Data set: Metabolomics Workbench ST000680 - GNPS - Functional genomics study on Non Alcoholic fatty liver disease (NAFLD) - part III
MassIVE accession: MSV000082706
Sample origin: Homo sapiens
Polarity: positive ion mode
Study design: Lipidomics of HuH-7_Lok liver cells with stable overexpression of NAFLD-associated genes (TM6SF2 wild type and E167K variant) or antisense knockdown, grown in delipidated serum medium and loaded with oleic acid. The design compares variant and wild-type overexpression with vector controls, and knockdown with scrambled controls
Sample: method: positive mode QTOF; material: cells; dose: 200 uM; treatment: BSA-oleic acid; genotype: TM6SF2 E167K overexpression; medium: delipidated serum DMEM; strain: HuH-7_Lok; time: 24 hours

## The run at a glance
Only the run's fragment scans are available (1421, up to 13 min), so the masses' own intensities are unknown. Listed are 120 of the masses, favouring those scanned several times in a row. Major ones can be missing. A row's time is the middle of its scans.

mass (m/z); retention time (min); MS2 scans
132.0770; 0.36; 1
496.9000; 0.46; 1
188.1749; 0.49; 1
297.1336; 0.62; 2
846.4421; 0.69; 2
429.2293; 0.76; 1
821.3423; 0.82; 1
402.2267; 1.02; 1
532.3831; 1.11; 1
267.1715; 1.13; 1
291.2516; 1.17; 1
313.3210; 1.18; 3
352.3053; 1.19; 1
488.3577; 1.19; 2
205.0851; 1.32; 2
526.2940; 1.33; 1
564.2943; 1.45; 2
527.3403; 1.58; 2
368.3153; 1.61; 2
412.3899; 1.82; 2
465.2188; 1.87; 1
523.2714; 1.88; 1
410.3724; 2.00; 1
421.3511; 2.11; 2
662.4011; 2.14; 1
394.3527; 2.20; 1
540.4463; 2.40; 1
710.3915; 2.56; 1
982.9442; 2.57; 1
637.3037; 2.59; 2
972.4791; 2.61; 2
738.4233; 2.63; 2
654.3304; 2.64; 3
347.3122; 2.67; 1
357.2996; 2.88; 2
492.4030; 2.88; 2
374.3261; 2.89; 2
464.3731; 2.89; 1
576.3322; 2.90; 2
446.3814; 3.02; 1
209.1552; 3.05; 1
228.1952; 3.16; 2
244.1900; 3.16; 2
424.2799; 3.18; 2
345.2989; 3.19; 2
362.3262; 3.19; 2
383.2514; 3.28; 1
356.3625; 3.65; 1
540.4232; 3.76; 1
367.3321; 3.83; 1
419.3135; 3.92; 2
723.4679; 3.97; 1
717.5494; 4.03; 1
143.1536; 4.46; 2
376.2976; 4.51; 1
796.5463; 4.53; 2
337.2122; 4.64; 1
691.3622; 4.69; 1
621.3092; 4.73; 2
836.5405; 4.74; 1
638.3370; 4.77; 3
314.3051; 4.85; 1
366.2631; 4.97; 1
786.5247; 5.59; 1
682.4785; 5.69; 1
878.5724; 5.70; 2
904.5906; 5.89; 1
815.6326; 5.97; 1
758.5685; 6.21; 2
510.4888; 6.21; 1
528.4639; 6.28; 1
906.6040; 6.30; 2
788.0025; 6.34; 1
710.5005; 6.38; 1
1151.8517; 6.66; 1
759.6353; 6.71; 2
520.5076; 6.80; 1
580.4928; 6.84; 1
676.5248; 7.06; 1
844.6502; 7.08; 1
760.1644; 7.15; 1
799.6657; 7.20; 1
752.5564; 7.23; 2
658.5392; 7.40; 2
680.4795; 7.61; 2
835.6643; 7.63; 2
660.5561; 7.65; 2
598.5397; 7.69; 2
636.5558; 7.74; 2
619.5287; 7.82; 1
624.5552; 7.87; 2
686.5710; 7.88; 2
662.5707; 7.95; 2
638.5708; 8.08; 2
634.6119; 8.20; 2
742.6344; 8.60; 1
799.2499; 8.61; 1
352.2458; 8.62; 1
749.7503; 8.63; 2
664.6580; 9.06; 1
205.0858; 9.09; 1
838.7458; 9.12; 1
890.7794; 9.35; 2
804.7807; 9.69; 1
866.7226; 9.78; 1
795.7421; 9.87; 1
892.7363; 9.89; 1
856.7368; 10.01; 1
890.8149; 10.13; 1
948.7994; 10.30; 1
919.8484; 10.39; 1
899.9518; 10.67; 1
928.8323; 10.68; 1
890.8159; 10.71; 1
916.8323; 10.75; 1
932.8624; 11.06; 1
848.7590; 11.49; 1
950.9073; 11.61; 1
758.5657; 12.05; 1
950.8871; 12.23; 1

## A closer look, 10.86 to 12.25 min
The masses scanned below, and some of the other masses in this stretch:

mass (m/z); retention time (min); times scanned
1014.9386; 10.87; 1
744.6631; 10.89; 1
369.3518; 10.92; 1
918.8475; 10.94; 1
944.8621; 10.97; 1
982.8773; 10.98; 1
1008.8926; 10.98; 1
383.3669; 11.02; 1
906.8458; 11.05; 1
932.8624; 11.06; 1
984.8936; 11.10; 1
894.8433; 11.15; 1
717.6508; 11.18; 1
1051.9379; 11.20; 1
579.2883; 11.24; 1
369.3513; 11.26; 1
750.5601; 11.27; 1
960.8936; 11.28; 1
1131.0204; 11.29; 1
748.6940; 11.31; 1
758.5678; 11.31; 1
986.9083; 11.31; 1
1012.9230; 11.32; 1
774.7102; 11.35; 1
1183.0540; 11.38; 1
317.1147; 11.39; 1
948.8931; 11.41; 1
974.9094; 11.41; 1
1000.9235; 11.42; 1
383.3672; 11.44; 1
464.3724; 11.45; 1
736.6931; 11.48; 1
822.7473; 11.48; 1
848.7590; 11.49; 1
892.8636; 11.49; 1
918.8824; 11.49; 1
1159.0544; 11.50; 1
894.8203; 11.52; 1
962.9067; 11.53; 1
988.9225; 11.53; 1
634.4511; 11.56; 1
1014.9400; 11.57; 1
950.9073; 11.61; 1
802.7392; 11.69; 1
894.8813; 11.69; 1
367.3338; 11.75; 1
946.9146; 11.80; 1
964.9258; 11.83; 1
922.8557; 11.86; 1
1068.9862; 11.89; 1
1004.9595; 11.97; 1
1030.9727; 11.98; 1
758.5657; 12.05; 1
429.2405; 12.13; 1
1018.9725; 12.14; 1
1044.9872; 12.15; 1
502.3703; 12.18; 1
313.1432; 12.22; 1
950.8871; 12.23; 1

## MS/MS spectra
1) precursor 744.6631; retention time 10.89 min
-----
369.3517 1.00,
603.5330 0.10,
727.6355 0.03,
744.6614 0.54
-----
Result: Level 3: CE 24:5 | C51H82O2 | [M+NH4]+.
Peak formulas, by exact mass:
  369.3517 C27H45+
  603.5330 C42H69NO+•
  744.6614 C51H86NO2+ (precursor)

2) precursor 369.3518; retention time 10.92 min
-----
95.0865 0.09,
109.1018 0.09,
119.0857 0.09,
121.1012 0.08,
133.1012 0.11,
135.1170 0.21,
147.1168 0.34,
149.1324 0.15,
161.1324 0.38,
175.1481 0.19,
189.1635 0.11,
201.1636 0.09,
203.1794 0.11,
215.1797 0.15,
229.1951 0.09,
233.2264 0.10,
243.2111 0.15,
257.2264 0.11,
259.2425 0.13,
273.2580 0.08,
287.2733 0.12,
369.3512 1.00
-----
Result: Ion formula C27H45+; adduct and structure open. (p = 1.00). Likely class: Steroids and steroid derivatives.
Peak formulas, by exact mass:
  95.0865 C7H11+
  109.1018 C8H13+
  119.0857 C9H11+
  121.1012 C9H13+
  133.1012 C10H13+
  135.1170 C10H15+
  147.1168 C11H15+
  149.1324 C11H17+
  161.1324 C12H17+
  175.1481 C13H19+
  189.1635 C14H21+
  201.1636 C15H21+
  203.1794 C15H23+
  215.1797 C16H23+
  229.1951 C17H25+
  233.2264 C17H29+
  243.2111 C18H27+
  257.2264 C19H29+
  259.2425 C19H31+
  273.2580 C20H33+ (loss of C7H12)
  287.2733 C21H35+ (loss of C6H10)
  369.3512 C27H45+ (precursor)

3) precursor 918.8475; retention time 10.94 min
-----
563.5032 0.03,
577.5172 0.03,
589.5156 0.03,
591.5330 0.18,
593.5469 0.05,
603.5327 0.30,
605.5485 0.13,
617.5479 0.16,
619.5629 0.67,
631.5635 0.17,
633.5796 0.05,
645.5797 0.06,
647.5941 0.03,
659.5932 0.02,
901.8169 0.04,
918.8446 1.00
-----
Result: [M+NH4]+ of TG 55:2, C58H108O6 (rule-based lipid annotation). Only the total of carbons and double bonds is known.
Peak formulas, by exact mass:
  563.5032 C36H67O4+
  589.5156 C38H69O4+
  591.5330 C38H71O4+
  593.5469 C38H73O4+
  603.5327 C39H71O4+
  605.5485 C39H73O4+
  617.5479 C40H73O4+
  619.5629 C40H75O4+
  631.5635 C41H75O4+
  633.5796 C41H77O4+
  645.5797 C42H77O4+
  647.5941 C42H79O4+
  901.8169 C58H109O6+ (loss of NH3)
  918.8446 C58H112NO6+ (precursor)

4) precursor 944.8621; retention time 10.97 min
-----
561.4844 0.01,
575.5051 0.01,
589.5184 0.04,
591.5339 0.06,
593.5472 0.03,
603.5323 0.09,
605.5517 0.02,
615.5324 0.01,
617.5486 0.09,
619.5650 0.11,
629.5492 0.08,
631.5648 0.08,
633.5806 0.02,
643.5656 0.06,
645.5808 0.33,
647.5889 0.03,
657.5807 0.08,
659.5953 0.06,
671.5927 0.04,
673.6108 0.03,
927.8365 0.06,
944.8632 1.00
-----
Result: Lipid: TG 57:3 (C60H110O6, [M+NH4]+). Sum composition; the individual chains are not resolved.
Peak formulas, by exact mass:
  575.5051 C37H67O4+
  589.5184 C38H69O4+
  591.5339 C38H71O4+
  593.5472 C38H73O4+
  603.5323 C39H71O4+
  605.5517 C39H73O4+
  615.5324 C40H71O4+
  617.5486 C40H73O4+
  619.5650 C40H75O4+
  629.5492 C41H73O4+
  631.5648 C41H75O4+
  633.5806 C41H77O4+
  643.5656 C42H75O4+
  645.5808 C42H77O4+
  657.5807 C43H77O4+
  659.5953 C43H79O4+
  671.5927 C44H79O4+
  673.6108 C44H81O4+
  927.8365 C60H111O6+ (loss of NH3)
  944.8632 C60H114NO6+ (precursor)

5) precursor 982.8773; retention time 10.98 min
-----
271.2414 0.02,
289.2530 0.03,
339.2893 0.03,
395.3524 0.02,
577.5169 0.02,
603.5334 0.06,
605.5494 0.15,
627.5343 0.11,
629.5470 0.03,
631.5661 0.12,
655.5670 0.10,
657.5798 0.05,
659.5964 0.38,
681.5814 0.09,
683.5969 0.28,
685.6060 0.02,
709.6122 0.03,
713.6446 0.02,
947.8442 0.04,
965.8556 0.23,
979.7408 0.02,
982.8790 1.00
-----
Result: [M+NH4]+ of TG 60:5, C63H112O6 (rule-based lipid annotation). Sum composition; the individual chains are not resolved.
Peak formulas, by exact mass:
  271.2414 C20H31+
  289.2530 C20H33O+
  339.2893 C21H39O3+
  395.3524 C25H47O3+
  577.5169 C37H69O4+
  603.5334 C39H71O4+
  605.5494 C39H73O4+
  627.5343 C41H71O4+
  629.5470 C41H73O4+
  631.5661 C41H75O4+
  655.5670 C43H75O4+
  657.5798 C43H77O4+
  659.5964 C43H79O4+
  681.5814 C45H77O4+
  683.5969 C45H79O4+
  709.6122 C47H81O4+
  713.6446 C47H85O4+
  947.8442 C63H111O5+ (loss of H2O + NH3)
  965.8556 C63H113O6+ (loss of NH3)
  982.8790 C63H116NO6+ (precursor)

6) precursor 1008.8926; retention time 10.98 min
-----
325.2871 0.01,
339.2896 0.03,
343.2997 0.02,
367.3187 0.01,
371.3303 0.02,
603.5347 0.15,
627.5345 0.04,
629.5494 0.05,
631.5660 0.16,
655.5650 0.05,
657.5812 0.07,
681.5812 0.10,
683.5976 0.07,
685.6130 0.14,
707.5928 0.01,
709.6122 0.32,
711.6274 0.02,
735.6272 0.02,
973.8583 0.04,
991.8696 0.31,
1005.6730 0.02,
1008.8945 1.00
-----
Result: triacylglycerol; TG 62:6; C65H114O6; [M+NH4]+.
Peak formulas, by exact mass:
  339.2896 C21H39O3+
  343.2997 C24H39O+
  371.3303 C26H43O+
  603.5347 C39H71O4+
  627.5345 C41H71O4+
  629.5494 C41H73O4+
  631.5660 C41H75O4+
  655.5650 C43H75O4+
  657.5812 C43H77O4+
  681.5812 C45H77O4+
  683.5976 C45H79O4+
  685.6130 C45H81O4+
  707.5928 C47H79O4+
  709.6122 C47H81O4+
  711.6274 C47H83O4+
  735.6272 C49H83O4+
  973.8583 C65H113O5+ (loss of H2O + NH3)
  991.8696 C65H115O6+ (loss of NH3)
  1008.8945 C65H118NO6+ (precursor)

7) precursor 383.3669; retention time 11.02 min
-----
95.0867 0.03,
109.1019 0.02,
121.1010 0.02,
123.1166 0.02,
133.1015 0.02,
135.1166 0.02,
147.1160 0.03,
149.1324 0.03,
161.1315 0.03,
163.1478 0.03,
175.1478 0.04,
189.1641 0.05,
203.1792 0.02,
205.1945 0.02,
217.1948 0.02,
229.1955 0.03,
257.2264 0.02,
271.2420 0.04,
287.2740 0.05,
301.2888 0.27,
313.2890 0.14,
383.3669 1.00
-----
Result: Ion formula C28H47+; adduct and structure open. (p = 0.95). Likely class: Steroids and steroid derivatives.
Peak formulas, by exact mass:
  109.1019 C8H13+
  121.1010 C9H13+
  123.1166 C9H15+
  133.1015 C10H13+
  135.1166 C10H15+
  147.1160 C11H15+
  149.1324 C11H17+
  161.1315 C12H17+
  163.1478 C12H19+
  175.1478 C13H19+
  189.1641 C14H21+
  203.1792 C15H23+
  205.1945 C15H25+
  217.1948 C16H25+
  229.1955 C17H25+
  257.2264 C19H29+
  271.2420 C20H31+
  287.2740 C21H35+ (loss of C7H12)
  301.2888 C22H37+ (loss of C6H10)
  313.2890 C23H37+ (loss of C5H10)
  383.3669 C28H47+ (precursor)

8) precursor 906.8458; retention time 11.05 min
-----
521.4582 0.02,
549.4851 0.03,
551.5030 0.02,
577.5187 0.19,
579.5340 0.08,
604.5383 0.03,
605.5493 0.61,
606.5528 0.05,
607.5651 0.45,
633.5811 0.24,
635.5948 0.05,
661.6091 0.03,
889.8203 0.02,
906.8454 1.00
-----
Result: [M+NH4]+ of TG 54:1, C57H108O6 (rule-based lipid annotation). Only the total of carbons and double bonds is known.
Peak formulas, by exact mass:
  549.4851 C35H65O4+
  577.5187 C37H69O4+
  579.5340 C37H71O4+
  605.5493 C39H73O4+
  607.5651 C39H75O4+
  633.5811 C41H77O4+
  635.5948 C41H79O4+
  661.6091 C43H81O4+
  906.8454 C57H112NO6+ (precursor)

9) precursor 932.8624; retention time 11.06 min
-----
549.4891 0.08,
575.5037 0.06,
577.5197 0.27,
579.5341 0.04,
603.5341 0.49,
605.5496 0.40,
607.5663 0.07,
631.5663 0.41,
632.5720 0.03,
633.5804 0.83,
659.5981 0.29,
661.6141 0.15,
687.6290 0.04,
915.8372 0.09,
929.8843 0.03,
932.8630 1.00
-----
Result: Level 3: TG 56:2 | C59H110O6 | [M+NH4]+. Only the total of carbons and double bonds is known.
Peak formulas, by exact mass:
  549.4891 C35H65O4+
  575.5037 C37H67O4+
  577.5197 C37H69O4+
  579.5341 C37H71O4+
  603.5341 C39H71O4+
  605.5496 C39H73O4+
  607.5663 C39H75O4+
  631.5663 C41H75O4+
  633.5804 C41H77O4+
  659.5981 C43H79O4+
  661.6141 C43H81O4+
  687.6290 C45H83O4+
  915.8372 C59H111O6+ (loss of NH3)
  932.8630 C59H114NO6+ (precursor)

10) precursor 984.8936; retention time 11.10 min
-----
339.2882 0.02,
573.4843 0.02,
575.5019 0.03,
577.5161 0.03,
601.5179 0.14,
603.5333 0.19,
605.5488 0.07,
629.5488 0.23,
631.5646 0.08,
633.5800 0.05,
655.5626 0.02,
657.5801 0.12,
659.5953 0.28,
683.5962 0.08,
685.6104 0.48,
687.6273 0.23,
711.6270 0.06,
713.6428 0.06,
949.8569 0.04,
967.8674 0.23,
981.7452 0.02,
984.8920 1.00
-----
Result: [M+NH4]+ of TG 60:4, C63H114O6 (rule-based lipid annotation).
Peak formulas, by exact mass:
  339.2882 C21H39O3+
  575.5019 C37H67O4+
  577.5161 C37H69O4+
  601.5179 C39H69O4+
  603.5333 C39H71O4+
  605.5488 C39H73O4+
  629.5488 C41H73O4+
  631.5646 C41H75O4+
  633.5800 C41H77O4+
  657.5801 C43H77O4+
  659.5953 C43H79O4+
  683.5962 C45H79O4+
  685.6104 C45H81O4+
  687.6273 C45H83O4+
  711.6270 C47H83O4+
  713.6428 C47H85O4+
  949.8569 C63H113O5+ (loss of H2O + NH3)
  967.8674 C63H115O6+ (loss of NH3)
  984.8920 C63H118NO6+ (precursor)

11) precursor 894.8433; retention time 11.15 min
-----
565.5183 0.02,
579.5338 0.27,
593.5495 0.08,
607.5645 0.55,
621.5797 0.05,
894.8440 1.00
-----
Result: Lipid: TG 53:0 (C56H108O6, [M+NH4]+).
Peak formulas, by exact mass:
  579.5338 C37H71O4+
  593.5495 C38H73O4+
  607.5645 C39H75O4+
  621.5797 C40H77O4+
  894.8440 C56H112NO6+ (precursor)

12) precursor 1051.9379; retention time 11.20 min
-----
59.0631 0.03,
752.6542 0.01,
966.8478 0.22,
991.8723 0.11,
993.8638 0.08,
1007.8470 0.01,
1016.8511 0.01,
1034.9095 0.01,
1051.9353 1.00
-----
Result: Best ion formula, uncertain: C67H123N2O6+. This ion alone may not settle the call. (p = 0.69).
Peak formulas, by exact mass:
  966.8478 C62H112NO6+ (loss of C5H11N)
  991.8723 C65H115O6+ (loss of C2H8N2)
  993.8638 C63H113N2O6+ (loss of C4H10)
  1034.9095 C67H120NO6+ (loss of NH3)
  1051.9353 C67H123N2O6+ (precursor)

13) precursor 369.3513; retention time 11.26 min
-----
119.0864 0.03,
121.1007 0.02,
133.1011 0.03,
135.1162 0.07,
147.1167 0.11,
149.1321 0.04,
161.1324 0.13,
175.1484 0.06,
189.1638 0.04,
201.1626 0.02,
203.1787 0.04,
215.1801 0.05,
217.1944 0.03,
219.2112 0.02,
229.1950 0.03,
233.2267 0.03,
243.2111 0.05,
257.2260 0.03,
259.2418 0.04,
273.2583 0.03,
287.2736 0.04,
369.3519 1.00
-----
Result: Ion formula C27H45+; adduct and structure open. (p = 1.00). Likely class: Steroids and steroid derivatives. May be an in-source fragment.
Peak formulas, by exact mass:
  119.0864 C9H11+
  121.1007 C9H13+
  133.1011 C10H13+
  135.1162 C10H15+
  147.1167 C11H15+
  149.1321 C11H17+
  161.1324 C12H17+
  175.1484 C13H19+
  189.1638 C14H21+
  201.1626 C15H21+
  203.1787 C15H23+
  215.1801 C16H23+
  217.1944 C16H25+
  219.2112 C16H27+
  229.1950 C17H25+
  233.2267 C17H29+
  243.2111 C18H27+
  257.2260 C19H29+
  259.2418 C19H31+
  273.2583 C20H33+ (loss of C7H12)
  287.2736 C21H35+ (loss of C6H10)
  369.3519 C27H45+ (precursor)

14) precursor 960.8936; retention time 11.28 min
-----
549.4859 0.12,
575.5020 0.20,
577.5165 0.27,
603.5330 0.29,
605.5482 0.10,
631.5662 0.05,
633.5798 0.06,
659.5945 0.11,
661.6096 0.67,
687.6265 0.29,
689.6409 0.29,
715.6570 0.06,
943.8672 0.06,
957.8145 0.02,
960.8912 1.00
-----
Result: triacylglycerol; TG 58:2; C61H114O6; [M+NH4]+. Sum composition; the individual chains are not resolved.
Peak formulas, by exact mass:
  549.4859 C35H65O4+
  575.5020 C37H67O4+
  577.5165 C37H69O4+
  603.5330 C39H71O4+
  605.5482 C39H73O4+
  631.5662 C41H75O4+
  633.5798 C41H77O4+
  659.5945 C43H79O4+
  661.6096 C43H81O4+
  687.6265 C45H83O4+
  689.6409 C45H85O4+
  715.6570 C47H87O4+
  943.8672 C61H115O6+ (loss of NH3)
  960.8912 C61H118NO6+ (precursor)

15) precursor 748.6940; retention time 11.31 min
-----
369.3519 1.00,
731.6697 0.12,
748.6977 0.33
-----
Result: Fragments are those of a cholesteryl ester. Mass fits CE 24:3, C51H86O2, as [M+NH4]+. The chain is known only by its carbons and double bonds.
Peak formulas, by exact mass:
  369.3519 C27H45+
  731.6697 C51H87O2+ (loss of NH3)
  748.6977 C51H90NO2+ (precursor)

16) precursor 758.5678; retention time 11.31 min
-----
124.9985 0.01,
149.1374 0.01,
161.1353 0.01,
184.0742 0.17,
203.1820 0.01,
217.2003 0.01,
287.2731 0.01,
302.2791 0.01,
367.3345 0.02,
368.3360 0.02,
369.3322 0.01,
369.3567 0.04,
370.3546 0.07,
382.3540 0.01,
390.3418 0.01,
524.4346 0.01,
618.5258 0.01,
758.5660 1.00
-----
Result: Fragments are those of a phosphatidylcholine. Mass fits PC 34:2, C42H80NO8P, as [M+H]+. Sum composition; the individual chains are not resolved.
Peak formulas, by exact mass:
  184.0742 C5H15NO4P+
  287.2731 C21H35+
  367.3345 C27H43+
  758.5660 C42H81NO8P+ (precursor)

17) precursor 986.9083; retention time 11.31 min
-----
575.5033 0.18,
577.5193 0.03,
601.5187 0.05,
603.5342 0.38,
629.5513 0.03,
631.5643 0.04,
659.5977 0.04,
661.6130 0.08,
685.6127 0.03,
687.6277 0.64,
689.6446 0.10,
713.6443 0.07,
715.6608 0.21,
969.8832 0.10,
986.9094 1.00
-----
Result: Lipid: TG 60:3 (C63H116O6, [M+NH4]+).
Peak formulas, by exact mass:
  575.5033 C37H67O4+
  577.5193 C37H69O4+
  601.5187 C39H69O4+
  603.5342 C39H71O4+
  629.5513 C41H73O4+
  631.5643 C41H75O4+
  659.5977 C43H79O4+
  661.6130 C43H81O4+
  687.6277 C45H83O4+
  689.6446 C45H85O4+
  713.6443 C47H85O4+
  715.6608 C47H87O4+
  969.8832 C63H117O6+ (loss of NH3)
  986.9094 C63H120NO6+ (precursor)

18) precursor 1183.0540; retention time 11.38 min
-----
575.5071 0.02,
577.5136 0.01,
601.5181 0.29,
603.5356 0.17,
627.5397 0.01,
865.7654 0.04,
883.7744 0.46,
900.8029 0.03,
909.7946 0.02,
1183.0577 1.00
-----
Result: C75H140NO8+; most likely C75H136O8 as [M+NH4]+. No structure assigned. (p = 0.92).
Peak formulas, by exact mass:
  865.7654 C57H101O5+
  883.7744 C57H103O6+
  900.8029 C57H106NO6+
  909.7946 C59H105O6+
  1183.0577 C75H140NO8+ (precursor)

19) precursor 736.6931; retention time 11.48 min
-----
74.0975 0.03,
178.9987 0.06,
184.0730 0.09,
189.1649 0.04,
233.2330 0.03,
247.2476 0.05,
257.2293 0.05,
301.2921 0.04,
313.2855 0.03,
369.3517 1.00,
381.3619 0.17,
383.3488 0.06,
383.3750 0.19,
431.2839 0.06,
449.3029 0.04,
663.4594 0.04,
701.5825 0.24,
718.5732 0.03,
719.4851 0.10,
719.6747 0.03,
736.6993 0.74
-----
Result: [M+NH4]+ of CE 23:2, C50H86O2 (rule-based lipid annotation).
Peak formulas, by exact mass:
  369.3517 C27H45+
  736.6993 C50H90NO2+ (precursor)

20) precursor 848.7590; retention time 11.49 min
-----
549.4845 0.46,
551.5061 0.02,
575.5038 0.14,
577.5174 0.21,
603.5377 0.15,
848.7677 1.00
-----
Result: Best ion formula, uncertain: C53H100NO6+.

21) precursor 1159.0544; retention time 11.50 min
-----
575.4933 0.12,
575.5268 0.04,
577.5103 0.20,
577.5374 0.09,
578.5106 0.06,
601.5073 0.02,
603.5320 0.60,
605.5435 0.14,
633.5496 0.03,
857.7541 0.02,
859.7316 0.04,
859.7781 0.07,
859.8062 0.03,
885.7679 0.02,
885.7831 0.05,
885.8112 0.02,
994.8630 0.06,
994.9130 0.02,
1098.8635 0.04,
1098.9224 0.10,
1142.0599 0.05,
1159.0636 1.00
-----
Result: Best ion formula, uncertain: C73H140NO8+.

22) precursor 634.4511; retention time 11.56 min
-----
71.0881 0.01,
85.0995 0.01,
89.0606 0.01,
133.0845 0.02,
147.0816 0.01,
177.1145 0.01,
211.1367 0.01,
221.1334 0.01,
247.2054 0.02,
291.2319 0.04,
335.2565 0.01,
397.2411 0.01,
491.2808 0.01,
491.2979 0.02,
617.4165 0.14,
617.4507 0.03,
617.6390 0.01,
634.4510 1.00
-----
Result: Ion formula C33H64NO10+; adduct and structure open.

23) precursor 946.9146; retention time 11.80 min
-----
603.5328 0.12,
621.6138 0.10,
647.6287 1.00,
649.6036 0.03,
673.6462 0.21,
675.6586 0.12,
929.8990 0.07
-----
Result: Ion formula C61H120NO5+; adduct and structure open. This ion alone may not settle the call.

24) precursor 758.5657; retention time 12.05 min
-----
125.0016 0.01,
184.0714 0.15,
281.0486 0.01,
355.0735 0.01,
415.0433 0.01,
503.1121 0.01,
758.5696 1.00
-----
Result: PC 34:2, C42H80NO8P, [M+H]+; phosphatidylcholine by its class-specific fragments.

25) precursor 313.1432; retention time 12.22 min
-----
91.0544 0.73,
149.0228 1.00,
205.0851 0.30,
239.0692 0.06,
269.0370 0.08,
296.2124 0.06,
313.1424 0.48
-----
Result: [M+H]+ of C19H20O4; probably Benzyl butyl phthalate, CCCCOC(=O)c1ccccc1C(=O)OCc1ccccc1 or a near isomer. (p = 0.79). Likely class: Benzene and substituted derivatives.
Structure candidates for C19H20O4 [M+H]+, most likely first:
  Benzyl butyl phthalate, CCCCOC(=O)c1ccccc1C(=O)OCc1ccccc1, p=0.44
  other, p=0.56
Peak formulas, by exact mass:
  91.0544 C7H7+
  149.0228 C8H5O3+
  205.0851 C12H13O3+
  239.0692 C15H11O3+ (loss of C4H10O)
  313.1424 C19H21O4+ (precursor)

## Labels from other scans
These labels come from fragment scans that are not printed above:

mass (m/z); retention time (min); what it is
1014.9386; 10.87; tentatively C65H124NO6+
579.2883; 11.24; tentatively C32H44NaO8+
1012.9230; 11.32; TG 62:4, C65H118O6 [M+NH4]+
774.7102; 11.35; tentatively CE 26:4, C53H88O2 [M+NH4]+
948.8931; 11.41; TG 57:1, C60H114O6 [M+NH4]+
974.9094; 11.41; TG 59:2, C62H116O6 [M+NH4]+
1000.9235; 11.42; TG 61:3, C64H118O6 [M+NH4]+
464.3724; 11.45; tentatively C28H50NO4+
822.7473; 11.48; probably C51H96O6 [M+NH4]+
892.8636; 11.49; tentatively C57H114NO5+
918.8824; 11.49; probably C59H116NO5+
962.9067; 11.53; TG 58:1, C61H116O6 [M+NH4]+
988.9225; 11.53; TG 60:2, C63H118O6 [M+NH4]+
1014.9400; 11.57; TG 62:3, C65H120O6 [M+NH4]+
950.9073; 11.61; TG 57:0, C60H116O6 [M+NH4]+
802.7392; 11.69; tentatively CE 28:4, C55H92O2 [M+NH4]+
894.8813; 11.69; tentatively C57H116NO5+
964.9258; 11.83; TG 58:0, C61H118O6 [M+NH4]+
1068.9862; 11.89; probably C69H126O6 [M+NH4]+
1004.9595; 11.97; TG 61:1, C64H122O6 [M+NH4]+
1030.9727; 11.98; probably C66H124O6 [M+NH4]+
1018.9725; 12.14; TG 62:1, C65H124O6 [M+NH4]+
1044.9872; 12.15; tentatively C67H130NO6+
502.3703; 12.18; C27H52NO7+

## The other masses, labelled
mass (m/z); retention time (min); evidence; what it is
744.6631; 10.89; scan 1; CE 24:5, C51H82O2 [M+NH4]+
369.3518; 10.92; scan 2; C27H45+
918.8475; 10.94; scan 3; TG 55:2, C58H108O6 [M+NH4]+
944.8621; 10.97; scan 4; TG 57:3, C60H110O6 [M+NH4]+
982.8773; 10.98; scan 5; TG 60:5, C63H112O6 [M+NH4]+
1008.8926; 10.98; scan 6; TG 62:6, C65H114O6 [M+NH4]+
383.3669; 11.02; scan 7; C28H47+
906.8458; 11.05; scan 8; TG 54:1, C57H108O6 [M+NH4]+
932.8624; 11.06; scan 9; TG 56:2, C59H110O6 [M+NH4]+
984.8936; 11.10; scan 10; TG 60:4, C63H114O6 [M+NH4]+
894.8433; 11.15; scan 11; TG 53:0, C56H108O6 [M+NH4]+
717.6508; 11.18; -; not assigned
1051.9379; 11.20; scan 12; tentatively C67H123N2O6+
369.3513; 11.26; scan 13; C27H45+
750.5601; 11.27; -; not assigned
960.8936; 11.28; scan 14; TG 58:2, C61H114O6 [M+NH4]+
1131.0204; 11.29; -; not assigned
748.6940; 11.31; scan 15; CE 24:3, C51H86O2 [M+NH4]+
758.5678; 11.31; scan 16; PC 34:2, C42H80NO8P [M+H]+
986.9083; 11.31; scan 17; TG 60:3, C63H116O6 [M+NH4]+
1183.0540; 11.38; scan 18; probably C75H136O8 [M+NH4]+
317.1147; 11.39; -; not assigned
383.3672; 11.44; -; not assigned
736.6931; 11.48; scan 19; CE 23:2, C50H86O2 [M+NH4]+
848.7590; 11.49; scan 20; perhaps an isotope peak of C53H100NO6+
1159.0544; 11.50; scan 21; tentatively C73H140NO8+
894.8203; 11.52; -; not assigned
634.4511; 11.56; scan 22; probably C33H64NO10+
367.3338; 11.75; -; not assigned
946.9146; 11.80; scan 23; probably C61H120NO5+
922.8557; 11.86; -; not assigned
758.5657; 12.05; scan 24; PC 34:2, C42H80NO8P [M+H]+
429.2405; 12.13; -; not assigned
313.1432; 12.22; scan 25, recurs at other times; likely Benzyl butyl phthalate or an isomer, C19H20O4 [M+H]+, usually a lab contaminant (perhaps background, or a peak's tail)
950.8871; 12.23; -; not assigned